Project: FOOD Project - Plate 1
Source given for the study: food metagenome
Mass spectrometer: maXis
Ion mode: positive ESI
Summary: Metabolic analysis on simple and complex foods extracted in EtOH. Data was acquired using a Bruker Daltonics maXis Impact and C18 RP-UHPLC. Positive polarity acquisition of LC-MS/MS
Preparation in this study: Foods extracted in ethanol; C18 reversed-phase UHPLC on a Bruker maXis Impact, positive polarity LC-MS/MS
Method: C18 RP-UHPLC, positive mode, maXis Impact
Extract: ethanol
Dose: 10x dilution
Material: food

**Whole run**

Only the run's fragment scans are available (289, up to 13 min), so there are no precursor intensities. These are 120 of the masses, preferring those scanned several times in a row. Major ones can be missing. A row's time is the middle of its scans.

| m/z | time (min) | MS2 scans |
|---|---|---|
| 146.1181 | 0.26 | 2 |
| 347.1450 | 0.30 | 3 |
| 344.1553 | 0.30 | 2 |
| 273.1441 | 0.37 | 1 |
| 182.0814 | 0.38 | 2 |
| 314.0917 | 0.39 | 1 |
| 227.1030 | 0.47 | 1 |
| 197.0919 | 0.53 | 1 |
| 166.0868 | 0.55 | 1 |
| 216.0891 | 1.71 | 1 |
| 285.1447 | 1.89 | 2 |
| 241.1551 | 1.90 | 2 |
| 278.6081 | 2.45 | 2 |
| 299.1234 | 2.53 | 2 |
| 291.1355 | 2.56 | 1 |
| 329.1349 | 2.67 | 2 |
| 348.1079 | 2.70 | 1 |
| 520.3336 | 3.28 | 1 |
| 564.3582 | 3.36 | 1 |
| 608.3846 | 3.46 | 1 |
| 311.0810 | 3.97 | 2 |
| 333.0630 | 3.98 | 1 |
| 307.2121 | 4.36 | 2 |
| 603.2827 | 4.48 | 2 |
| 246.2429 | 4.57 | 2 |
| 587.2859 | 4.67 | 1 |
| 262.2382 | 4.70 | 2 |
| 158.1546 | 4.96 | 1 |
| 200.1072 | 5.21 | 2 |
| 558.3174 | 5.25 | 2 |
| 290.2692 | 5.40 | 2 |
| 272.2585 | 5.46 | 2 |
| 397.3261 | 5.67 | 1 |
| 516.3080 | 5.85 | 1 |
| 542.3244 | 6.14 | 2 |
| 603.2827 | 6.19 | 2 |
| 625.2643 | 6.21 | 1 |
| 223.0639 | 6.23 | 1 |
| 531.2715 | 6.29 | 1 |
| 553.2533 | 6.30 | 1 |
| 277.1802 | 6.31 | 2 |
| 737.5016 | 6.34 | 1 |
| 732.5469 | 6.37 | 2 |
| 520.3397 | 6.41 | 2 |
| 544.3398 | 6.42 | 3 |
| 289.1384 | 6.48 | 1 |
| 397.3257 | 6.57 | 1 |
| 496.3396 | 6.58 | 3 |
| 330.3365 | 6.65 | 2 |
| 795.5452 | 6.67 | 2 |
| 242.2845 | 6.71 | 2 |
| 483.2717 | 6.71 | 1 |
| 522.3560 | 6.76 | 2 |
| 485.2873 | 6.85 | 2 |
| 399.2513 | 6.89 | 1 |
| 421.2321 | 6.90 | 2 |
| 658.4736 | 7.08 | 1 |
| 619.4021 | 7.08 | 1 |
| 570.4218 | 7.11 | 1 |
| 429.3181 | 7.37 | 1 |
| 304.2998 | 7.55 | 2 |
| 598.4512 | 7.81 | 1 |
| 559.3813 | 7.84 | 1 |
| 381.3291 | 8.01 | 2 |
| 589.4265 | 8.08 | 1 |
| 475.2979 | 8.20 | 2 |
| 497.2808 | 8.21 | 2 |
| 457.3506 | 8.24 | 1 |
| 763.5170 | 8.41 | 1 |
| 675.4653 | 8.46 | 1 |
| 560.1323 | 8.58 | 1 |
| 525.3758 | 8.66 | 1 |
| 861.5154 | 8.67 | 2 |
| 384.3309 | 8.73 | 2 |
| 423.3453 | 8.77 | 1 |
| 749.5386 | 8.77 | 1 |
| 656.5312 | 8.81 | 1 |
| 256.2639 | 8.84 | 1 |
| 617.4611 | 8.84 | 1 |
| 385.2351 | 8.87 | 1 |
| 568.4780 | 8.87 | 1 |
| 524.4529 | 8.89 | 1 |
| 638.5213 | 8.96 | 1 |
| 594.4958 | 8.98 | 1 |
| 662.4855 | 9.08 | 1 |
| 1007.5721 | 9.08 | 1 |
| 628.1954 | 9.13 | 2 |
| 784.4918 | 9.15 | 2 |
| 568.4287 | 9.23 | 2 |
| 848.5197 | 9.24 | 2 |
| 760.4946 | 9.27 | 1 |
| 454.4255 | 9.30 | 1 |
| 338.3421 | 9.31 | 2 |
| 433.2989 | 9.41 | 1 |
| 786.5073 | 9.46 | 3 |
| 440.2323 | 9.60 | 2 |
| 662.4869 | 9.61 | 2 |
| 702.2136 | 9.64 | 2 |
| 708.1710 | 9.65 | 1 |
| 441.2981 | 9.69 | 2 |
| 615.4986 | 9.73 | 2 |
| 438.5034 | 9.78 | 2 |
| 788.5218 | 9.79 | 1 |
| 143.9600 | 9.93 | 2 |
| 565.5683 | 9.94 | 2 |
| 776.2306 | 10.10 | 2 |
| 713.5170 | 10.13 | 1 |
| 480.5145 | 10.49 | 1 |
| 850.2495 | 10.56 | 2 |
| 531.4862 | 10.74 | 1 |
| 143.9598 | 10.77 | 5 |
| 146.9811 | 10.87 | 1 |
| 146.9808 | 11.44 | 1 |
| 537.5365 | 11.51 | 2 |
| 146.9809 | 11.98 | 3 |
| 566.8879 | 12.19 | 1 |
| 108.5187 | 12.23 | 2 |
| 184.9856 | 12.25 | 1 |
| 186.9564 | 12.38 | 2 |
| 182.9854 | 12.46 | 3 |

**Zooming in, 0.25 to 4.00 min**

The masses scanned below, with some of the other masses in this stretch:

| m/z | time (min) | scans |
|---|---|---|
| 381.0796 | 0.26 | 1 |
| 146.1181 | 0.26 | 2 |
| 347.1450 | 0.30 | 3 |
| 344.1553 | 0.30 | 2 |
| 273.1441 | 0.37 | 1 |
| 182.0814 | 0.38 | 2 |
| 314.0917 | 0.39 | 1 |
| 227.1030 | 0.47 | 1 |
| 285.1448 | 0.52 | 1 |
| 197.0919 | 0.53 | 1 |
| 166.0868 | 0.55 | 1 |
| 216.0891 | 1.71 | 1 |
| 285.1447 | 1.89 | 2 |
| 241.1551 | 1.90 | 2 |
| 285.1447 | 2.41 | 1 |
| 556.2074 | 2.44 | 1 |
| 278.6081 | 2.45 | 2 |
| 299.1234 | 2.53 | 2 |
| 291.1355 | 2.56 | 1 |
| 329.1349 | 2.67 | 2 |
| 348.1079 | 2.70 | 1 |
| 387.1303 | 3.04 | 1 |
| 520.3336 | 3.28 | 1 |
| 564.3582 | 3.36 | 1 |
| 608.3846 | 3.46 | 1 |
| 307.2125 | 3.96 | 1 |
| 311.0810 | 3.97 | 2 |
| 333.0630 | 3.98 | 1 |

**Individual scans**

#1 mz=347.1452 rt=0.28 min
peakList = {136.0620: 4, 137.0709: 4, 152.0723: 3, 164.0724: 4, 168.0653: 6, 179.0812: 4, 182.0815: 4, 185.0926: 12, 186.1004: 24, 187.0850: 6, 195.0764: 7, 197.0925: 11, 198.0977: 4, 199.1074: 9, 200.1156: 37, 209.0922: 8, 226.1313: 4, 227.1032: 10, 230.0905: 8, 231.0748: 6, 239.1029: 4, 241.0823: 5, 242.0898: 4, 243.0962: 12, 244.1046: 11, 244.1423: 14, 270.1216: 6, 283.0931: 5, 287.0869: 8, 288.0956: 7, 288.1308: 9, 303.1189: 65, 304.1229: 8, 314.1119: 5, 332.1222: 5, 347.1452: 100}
Likely Porphyra-334, COC1=C(NC(C(=O)O)C(C)O)CC(O)(CO)CC1=NCC(=O)O (C14H22N2O8, [M+H]+).

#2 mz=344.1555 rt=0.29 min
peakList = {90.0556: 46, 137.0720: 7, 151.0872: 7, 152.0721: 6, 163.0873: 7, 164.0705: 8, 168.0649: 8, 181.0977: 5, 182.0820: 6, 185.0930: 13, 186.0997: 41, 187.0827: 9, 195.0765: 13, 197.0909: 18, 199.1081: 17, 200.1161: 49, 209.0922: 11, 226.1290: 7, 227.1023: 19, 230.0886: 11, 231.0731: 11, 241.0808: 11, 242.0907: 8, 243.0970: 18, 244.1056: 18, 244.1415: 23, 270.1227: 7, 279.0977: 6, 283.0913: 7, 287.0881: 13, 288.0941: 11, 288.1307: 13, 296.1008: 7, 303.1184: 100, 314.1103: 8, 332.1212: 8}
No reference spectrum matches. Formula: undetermined. Precursor loses C4H8 to 288.0941. Low-mass fragments fit 151.0872 C8H11N2O+, 137.0720 C7H9N2O+, 90.0556 C3H8NO2+.

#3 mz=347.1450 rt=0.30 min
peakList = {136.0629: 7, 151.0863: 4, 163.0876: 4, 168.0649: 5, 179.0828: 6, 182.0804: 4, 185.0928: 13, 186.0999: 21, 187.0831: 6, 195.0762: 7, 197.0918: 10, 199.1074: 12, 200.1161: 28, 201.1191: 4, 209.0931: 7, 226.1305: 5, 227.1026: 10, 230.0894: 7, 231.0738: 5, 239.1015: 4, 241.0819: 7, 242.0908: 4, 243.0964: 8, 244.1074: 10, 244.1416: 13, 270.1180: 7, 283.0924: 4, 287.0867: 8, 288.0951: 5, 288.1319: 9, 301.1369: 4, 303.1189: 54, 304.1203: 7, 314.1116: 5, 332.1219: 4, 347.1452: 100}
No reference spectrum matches. Formula: undetermined. Precursor loses C6H10O5 to 185.0928. Low-mass fragments fit 136.0629 C5H6N5+.

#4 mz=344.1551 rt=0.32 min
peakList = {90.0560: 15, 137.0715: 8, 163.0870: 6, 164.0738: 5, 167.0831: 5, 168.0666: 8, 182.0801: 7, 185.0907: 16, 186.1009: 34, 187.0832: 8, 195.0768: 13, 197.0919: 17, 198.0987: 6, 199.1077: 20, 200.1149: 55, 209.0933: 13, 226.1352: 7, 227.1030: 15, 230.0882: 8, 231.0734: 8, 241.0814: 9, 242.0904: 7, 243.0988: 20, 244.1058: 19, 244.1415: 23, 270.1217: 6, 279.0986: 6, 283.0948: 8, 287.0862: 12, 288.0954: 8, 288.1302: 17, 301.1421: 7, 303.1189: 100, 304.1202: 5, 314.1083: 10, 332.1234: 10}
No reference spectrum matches. Formula: undetermined. Low-mass fragments fit 168.0666 C8H10NO3+, 137.0715 C7H9N2O+, 90.0560 C3H8NO2+.

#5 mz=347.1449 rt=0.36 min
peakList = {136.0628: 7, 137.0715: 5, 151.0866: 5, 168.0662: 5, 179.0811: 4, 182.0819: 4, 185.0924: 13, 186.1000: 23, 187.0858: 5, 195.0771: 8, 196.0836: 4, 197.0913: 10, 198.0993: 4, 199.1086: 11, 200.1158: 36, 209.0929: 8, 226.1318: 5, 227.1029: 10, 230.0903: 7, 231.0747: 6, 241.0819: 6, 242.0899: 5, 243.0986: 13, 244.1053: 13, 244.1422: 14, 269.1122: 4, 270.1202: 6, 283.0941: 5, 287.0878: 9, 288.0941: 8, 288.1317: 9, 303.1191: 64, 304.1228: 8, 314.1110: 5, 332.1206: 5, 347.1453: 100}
Likely Porphyra-334, COC1=C(NC(C(=O)O)C(C)O)CC(O)(CO)CC1=NCC(=O)O (C14H22N2O8, [M+H]+). (p = 0.79). Likely class: Carboxylic acids and derivatives.
Peaks: 137.0715 C7H9N2O+; 151.0866 C8H11N2O+; 168.0662 C8H10NO3+; 182.0819 C9H12NO3+; 185.0924 C8H13N2O3+; 195.0771 C9H11N2O3+; 196.0836 C6H14NO6+; 198.0993 C6H16NO6+; 199.1086 C9H15N2O3+; 209.0929 C10H13N2O3+; 230.0903 C9H14N2O5+•; 243.0986 C10H15N2O5+ from *NC1=C(OC)C(=NCC(=O)O)CC(O)(CO)C1; 270.1202 C9H20NO8+ (C5H3N lost); 283.0941 C12H15N2O6+; 347.1453 precursor
Chance of each structure for C14H22N2O8 [M+H]+: Porphyra-334, COC1=C(NC(C(=O)O)C(C)O)CC(O)(CO)CC1=NCC(=O)O: 0.79; not listed: 0.21

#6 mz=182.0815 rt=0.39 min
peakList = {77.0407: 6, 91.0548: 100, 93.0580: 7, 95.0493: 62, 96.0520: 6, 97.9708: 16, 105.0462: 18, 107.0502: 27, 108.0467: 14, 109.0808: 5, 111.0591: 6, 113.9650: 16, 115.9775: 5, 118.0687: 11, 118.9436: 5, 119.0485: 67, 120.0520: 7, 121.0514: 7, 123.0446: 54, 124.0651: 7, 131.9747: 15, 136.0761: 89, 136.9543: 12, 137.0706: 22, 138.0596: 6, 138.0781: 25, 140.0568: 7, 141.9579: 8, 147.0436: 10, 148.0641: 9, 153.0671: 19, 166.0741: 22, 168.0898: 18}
Likely Tyrosine, NC(Cc1ccc(O)cc1)C(=O)O (C9H11NO3, [M+H]+). This scan alone may not settle the call. (p = 0.85).
Peaks: 91.0548 C7H7+ benzyl/tropylium; 95.0493 C6H7O+ from *c1ccc(O)cc1; 107.0502 C7H7O+ hydroxybenzyl; 123.0446 C7H7O2+ (C2H5NO lost); 136.0761 C8H10NO+ tyrosine immonium
Chance of each structure for C9H11NO3 [M+H]+: Tyrosine, NC(Cc1ccc(O)cc1)C(=O)O: 0.85; not listed: 0.15

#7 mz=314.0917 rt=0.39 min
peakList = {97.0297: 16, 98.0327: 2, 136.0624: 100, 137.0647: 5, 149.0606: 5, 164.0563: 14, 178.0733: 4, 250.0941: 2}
Likely 5'-Deoxy-5'-(methylsulfinyl)adenosine, C[S+]([O-])CC1OC(n2cnc3c(N)ncnc32)C(O)C1O (C11H15N5O4S, [M+H]+). (p = 0.71). Likely class: 5'-deoxyribonucleosides.
Peaks: 97.0297 C5H5O2+; 136.0624 C5H6N5+ protonated adenine
Chance of each structure for C11H15N5O4S [M+H]+: 5'-Deoxy-5'-(methylsulfinyl)adenosine, C[S+]([O-])CC1OC(n2cnc3c(N)ncnc32)C(O)C1O: 0.71; not listed: 0.29

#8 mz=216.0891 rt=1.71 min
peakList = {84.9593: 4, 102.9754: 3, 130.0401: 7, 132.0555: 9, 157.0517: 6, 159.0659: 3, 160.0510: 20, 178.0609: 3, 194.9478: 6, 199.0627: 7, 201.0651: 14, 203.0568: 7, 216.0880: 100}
C10H10N5O+; most likely C10H9N5O as [M+H]+. No structure assigned. (p = 0.83).
Peaks: 130.0401 C7H4N3+ (C3H6N2O lost); 132.0555 C7H6N3+ (C3H4N2O lost); 157.0517 C8H5N4+ (C2H5NO lost); 160.0510 C8H6N3O+ (C2H4N2 lost); 199.0627 C10H7N4O+ (NH3 lost); 201.0651 C9H7N5O+•; 216.0880 precursor

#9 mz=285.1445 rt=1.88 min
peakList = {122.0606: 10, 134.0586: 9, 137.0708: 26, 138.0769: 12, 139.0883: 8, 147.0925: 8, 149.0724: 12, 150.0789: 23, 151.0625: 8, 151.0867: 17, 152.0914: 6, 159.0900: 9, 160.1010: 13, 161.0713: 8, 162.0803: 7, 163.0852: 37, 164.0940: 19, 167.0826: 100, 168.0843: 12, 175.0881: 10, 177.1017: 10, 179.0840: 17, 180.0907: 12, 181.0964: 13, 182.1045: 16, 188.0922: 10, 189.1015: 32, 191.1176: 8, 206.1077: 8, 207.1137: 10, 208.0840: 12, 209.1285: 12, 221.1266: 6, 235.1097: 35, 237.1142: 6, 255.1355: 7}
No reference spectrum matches. Tentative formulas, best first: C13H21N2O5+, score 0.13. Low-mass fragments fit 167.0826 C8H11N2O2+, 164.0940 C7H10N5+, 151.0625 C6H7N4O+, 147.0925 C9H11N2+, 122.0606 C7H8NO+.

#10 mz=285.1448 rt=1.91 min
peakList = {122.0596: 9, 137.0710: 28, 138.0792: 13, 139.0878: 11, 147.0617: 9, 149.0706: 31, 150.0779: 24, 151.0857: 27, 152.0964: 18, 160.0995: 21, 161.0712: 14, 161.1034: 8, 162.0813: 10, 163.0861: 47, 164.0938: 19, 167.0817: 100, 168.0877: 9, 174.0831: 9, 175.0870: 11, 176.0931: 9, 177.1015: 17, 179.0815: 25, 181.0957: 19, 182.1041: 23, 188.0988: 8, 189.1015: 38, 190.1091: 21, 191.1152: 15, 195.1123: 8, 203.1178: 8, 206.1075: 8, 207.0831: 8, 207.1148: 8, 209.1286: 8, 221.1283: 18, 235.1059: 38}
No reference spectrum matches. Formula: undetermined. Precursor loses C6H10O4 to 139.0878. Low-mass fragments fit 164.0938 C7H10N5+, 150.0779 C6H8N5+, 139.0878 C7H11N2O+.

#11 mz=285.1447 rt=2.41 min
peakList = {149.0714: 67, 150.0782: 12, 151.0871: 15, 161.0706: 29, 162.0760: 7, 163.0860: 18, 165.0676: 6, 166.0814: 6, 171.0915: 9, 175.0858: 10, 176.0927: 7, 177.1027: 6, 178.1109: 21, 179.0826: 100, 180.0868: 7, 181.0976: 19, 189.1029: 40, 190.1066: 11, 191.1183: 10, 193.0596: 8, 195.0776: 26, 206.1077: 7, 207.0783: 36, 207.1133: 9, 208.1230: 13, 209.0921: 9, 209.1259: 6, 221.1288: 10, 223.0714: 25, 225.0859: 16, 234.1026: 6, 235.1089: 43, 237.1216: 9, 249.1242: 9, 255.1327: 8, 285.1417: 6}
Ion formula probably C13H21N2O5+. (p = 0.54).
Peaks: 149.0714 C8H9N2O+; 151.0871 C8H11N2O+; 165.0676 C8H9N2O2+; 176.0927 C7H14NO4+; 177.1027 C10H13N2O+; 178.1109 C10H14N2O+•; 179.0826 C9H11N2O2+; 181.0976 C9H13N2O2+; 189.1029 C11H13N2O+; 191.1183 C11H15N2O+ (C2H6O4 lost); 195.0776 C9H11N2O3+ (C4H10O2 lost); 207.0783 C10H11N2O3+; 207.1133 C11H15N2O2+ (C2H6O3 lost); 221.1288 C12H17N2O2+ (CH2O2 + H2O lost); 235.1089 C12H15N2O3+; 249.1242 C13H17N2O3+ (2 H2O lost)

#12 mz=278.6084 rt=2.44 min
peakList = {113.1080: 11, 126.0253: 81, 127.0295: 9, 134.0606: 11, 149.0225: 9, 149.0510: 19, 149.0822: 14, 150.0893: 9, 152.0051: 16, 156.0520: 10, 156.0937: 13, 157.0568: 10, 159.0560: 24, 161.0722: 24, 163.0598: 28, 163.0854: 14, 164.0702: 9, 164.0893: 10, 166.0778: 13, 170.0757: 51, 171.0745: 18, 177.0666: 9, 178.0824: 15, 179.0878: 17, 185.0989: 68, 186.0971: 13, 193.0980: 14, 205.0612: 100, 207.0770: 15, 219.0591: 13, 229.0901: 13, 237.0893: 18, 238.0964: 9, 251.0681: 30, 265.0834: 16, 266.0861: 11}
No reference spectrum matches. Formula: undetermined.

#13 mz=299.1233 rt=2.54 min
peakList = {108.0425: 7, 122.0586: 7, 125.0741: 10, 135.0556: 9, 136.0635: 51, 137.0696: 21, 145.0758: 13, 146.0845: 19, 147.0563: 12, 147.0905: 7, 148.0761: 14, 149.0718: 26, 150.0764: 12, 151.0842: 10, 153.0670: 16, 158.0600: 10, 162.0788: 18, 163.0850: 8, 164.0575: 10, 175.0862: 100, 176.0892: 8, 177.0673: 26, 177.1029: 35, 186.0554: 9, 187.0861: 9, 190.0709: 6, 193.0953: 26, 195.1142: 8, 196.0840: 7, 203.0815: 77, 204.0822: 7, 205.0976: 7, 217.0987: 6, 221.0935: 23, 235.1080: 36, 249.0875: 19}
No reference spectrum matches. Formula: undetermined. Precursor loses CH2O2 + H2O to 235.1080, C6H10O4 to 153.0670. Low-mass fragments fit 164.0575 C6H6N5O+, 153.0670 C7H9N2O2+.

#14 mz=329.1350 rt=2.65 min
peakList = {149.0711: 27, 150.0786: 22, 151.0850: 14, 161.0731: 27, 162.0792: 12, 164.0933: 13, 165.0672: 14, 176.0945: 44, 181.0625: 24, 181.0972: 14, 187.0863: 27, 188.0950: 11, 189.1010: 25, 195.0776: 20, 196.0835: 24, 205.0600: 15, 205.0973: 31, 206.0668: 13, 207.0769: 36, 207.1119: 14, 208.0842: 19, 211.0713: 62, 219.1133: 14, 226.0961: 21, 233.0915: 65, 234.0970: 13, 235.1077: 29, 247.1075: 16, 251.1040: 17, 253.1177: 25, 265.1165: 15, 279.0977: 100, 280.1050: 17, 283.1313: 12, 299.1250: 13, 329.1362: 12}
C14H21N2O7+; most likely C14H20N2O7 as [M+H]+. No structure assigned. (p = 0.92).
Peaks: 149.0711 C8H9N2O+; 164.0933 C6H14NO4+; 165.0672 C8H9N2O2+; 176.0945 C10H12N2O+•; 181.0625 C8H9N2O3+; 181.0972 C9H13N2O2+; 188.0950 C11H12N2O+•; 195.0776 C9H11N2O3+; 196.0835 C6H14NO6+; 205.0973 C11H13N2O2+; 206.0668 C7H12NO6+; 207.0769 C10H11N2O3+; 219.1133 C12H15N2O2+; 226.0961 C10H14N2O4+•; 251.1040 C12H15N2O4+ (C2H6O3 lost); 283.1313 C13H19N2O5+ (CH2O2 lost); 299.1250 C13H19N2O6+ (CH2O lost); 329.1362 precursor
Chance of each structure for C14H20N2O7 [M+H]+: CC=C(NC1=C(OC)C(=NCC(=O)O)CC(O)(CO)C1)C(=O)O: 0.21; COC1=C(NC(C(=O)O)C(C)O)C=C(CO)CC1=NCC(=O)O (in silico): 0.07; not listed: 0.72

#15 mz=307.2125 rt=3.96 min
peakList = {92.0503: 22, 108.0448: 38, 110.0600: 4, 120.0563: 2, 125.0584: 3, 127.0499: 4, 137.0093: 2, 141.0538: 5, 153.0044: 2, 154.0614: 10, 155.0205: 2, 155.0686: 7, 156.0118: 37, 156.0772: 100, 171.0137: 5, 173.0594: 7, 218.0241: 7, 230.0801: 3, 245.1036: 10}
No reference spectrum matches. Formula: undetermined. Low-mass fragments fit 156.0772 C6H10N3O2+, 154.0614 C6H8N3O2+, 108.0448 C6H6NO+, 92.0503 C6H6N+.

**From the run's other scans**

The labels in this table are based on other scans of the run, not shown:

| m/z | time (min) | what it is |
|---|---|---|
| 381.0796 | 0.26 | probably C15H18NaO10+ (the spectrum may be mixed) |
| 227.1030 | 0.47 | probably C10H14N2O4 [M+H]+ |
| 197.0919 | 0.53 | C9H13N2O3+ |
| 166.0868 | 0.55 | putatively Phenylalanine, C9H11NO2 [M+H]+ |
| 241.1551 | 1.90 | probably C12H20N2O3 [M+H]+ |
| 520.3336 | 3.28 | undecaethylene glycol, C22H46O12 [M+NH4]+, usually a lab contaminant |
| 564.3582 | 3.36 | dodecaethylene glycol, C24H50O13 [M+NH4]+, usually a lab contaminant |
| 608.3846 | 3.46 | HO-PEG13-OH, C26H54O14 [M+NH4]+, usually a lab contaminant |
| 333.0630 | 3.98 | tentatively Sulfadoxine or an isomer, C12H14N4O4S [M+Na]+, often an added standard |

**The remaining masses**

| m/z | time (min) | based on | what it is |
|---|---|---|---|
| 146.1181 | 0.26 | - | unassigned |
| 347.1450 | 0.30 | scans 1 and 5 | likely Porphyra-334, C14H22N2O8 [M+H]+ |
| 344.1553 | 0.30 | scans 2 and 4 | unassigned |
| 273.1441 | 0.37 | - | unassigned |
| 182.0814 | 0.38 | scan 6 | likely Tyrosine, C9H11NO3 [M+H]+ |
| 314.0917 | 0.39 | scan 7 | likely 5'-Deoxy-5'-(methylsulfinyl)adenosine, C11H15N5O4S [M+H]+ |
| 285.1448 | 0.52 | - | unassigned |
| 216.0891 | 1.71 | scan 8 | probably C10H9N5O [M+H]+ |
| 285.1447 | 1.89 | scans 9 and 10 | unassigned |
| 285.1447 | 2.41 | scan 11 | tentatively C13H21N2O5+ |
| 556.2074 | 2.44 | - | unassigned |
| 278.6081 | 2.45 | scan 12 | unassigned |
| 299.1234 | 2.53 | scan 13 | unassigned |
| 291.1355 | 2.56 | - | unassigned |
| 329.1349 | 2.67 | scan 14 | probably C14H20N2O7 [M+H]+ |
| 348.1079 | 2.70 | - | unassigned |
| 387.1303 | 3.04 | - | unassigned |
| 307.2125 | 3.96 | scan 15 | unassigned |
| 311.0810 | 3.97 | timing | probably [M+H]+ of the molecule that gives 333.0630 (tentatively Sulfadoxine or an isomer), often an added standard |

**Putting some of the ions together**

- At 3.98 min, 2 masses probably come from one molecule, tentatively Sulfadoxine or an isomer (C12H14N4O4S), often an added standard: 333.0630 [M+Na]+ and 311.0810 [M+H]+.